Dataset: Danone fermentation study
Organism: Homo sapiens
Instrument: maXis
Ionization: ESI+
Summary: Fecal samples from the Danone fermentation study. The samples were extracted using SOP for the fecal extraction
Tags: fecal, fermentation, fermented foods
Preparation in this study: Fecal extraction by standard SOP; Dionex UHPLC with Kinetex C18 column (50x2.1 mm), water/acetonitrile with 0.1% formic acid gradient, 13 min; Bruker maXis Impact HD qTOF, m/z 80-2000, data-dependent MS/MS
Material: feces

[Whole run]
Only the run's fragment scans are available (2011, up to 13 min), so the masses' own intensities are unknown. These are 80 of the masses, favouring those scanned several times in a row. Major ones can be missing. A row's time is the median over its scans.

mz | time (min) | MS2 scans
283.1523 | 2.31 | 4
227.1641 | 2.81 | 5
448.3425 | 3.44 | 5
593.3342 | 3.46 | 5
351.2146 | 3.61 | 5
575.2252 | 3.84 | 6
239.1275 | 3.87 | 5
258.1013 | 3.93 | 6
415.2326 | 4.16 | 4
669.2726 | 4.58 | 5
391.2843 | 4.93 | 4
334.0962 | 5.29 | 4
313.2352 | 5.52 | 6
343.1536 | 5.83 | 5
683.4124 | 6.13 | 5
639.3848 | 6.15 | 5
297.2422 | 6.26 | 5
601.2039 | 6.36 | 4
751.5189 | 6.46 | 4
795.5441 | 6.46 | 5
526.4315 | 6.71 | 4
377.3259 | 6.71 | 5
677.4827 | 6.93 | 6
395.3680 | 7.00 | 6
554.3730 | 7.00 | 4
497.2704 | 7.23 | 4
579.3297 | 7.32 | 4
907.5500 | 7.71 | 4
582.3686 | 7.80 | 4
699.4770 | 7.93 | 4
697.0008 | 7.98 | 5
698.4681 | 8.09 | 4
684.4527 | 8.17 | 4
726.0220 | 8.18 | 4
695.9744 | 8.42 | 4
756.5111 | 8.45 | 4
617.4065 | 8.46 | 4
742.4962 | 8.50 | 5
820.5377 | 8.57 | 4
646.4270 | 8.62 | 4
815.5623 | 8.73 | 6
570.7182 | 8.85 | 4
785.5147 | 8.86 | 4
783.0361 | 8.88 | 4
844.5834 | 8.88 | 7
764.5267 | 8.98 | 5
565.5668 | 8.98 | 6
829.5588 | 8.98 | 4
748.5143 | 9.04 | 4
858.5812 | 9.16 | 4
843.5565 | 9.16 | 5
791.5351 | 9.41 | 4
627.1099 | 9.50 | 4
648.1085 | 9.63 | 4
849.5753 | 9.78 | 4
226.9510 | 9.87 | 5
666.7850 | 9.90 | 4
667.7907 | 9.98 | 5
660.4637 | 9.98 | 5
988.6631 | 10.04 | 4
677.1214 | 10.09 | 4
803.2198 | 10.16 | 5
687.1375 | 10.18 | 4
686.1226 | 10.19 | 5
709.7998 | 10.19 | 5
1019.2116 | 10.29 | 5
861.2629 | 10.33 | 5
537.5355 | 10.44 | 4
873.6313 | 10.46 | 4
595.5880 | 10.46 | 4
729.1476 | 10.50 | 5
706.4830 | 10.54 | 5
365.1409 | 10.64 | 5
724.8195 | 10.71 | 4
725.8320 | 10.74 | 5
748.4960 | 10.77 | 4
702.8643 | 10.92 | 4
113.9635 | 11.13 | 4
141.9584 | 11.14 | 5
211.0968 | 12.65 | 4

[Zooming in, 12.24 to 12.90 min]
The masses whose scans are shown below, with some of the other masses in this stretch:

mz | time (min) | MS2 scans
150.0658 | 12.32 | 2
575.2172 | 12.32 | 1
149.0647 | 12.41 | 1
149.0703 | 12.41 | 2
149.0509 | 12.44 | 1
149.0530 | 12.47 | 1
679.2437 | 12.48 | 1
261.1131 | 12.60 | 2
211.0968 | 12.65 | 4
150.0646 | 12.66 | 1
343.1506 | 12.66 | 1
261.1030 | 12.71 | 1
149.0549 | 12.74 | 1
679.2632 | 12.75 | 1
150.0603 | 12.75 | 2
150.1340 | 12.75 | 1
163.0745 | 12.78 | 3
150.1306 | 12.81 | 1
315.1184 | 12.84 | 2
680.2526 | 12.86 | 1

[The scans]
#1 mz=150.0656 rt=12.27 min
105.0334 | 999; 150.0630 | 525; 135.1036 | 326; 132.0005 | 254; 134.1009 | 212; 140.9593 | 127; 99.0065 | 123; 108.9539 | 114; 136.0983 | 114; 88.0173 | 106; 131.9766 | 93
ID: Tentative composition C7H8N3O+. A better scan would help confirm this.

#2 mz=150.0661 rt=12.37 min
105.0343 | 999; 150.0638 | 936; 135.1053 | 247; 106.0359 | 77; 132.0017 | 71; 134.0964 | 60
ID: Composition C7H8N3O+; not identified further. A better scan would help confirm this.

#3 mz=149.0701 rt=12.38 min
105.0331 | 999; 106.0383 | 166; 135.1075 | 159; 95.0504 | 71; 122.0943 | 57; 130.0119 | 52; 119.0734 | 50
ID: Tentative composition C8H9N2O+. A better scan would help confirm this. Estimated probability 0.78.
Assigned peaks:
- 105.0331: C7H5O+ (loss of CH4N2)

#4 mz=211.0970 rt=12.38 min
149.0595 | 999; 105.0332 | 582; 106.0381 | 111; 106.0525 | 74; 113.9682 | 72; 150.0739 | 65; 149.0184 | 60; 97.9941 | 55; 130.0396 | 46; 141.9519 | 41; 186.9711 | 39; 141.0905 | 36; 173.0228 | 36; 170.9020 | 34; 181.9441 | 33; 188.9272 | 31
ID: [M+H]+ of C11H14O4, probably 2-(2-Hydroxyethoxy)ethyl benzoate, O=C(OCCOCCO)c1ccccc1. A better scan would help confirm this. Estimated probability 0.72.
Assigned peaks:
- 105.0332: C7H5O+ benzoyl
- 149.0595: C9H9O2+ (piece *CCOC(=O)c1ccccc1)
Chance of each structure for C11H14O4 [M+H]+:
- 2-(2-Hydroxyethoxy)ethyl benzoate, O=C(OCCOCCO)c1ccccc1 0.72
- something else 0.28

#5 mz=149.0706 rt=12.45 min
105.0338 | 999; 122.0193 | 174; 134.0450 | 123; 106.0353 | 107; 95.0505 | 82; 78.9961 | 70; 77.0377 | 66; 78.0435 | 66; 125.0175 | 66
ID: Ion C8H9N2O+, likely [M+H]+ of C8H8N2O; structure open. A better scan would help confirm this. Estimated probability 0.74.
Assigned peaks:
- 77.0377: C6H5+ (loss of C2H4N2O)
- 105.0338: C7H5O+ (loss of CH4N2)

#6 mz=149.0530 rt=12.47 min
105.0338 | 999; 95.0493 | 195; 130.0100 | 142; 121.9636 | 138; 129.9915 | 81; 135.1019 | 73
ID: Not annotated.

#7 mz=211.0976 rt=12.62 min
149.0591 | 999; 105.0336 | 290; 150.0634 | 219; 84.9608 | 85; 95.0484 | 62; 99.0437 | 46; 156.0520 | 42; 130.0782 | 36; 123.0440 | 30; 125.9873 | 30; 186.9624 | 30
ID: Tentatively 2-(2-Hydroxyethoxy)ethyl benzoate, O=C(OCCOCCO)c1ccccc1 (C11H14O4, [M+H]+). Estimated probability 0.62.
Assigned peaks:
- 95.0484: C6H7O+
- 99.0437: C5H7O2+
- 105.0336: C7H5O+
- 149.0591: C9H9O2+ (loss of C2H6O2)
Chance of each structure for C11H14O4 [M+H]+:
- 2-(2-Hydroxyethoxy)ethyl benzoate, O=C(OCCOCCO)c1ccccc1 0.62
- something else 0.38

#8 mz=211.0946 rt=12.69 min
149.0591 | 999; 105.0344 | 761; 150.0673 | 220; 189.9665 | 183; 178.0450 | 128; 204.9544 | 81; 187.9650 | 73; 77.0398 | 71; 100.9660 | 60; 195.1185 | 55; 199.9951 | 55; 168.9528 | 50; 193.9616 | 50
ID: Tentative composition C9H16NaO4+. This spectrum alone may not be enough to confirm it.

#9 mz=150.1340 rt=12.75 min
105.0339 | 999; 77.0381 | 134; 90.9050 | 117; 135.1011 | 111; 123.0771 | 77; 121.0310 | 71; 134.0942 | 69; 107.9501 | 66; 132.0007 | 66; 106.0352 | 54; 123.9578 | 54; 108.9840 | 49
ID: Unknown.

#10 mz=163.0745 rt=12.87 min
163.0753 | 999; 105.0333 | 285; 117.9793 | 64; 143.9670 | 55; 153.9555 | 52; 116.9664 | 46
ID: Tentative composition C10H11O2+. Estimated probability 0.60.
Assigned peaks:
- 105.0333: C7H5O+ (loss of C3H6O)
- 163.0753: C10H11O2+ precursor

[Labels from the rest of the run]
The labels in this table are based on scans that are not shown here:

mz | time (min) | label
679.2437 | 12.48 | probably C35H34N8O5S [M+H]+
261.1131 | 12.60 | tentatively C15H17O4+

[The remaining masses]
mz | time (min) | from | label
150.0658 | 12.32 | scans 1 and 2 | tentatively C7H8N3O+
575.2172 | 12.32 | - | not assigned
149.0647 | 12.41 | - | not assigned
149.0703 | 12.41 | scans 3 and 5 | probably C8H8N2O [M+H]+
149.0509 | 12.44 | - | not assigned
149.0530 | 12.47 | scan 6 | not assigned
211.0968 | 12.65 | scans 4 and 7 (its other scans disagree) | likely 2-(2-Hydroxyethoxy)ethyl benzoate, C11H14O4 [M+H]+, usually a lab contaminant
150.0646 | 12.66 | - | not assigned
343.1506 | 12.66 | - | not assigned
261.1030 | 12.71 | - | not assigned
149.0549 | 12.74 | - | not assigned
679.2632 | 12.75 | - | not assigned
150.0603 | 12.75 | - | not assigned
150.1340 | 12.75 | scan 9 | not assigned
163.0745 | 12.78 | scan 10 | tentatively C10H11O2+
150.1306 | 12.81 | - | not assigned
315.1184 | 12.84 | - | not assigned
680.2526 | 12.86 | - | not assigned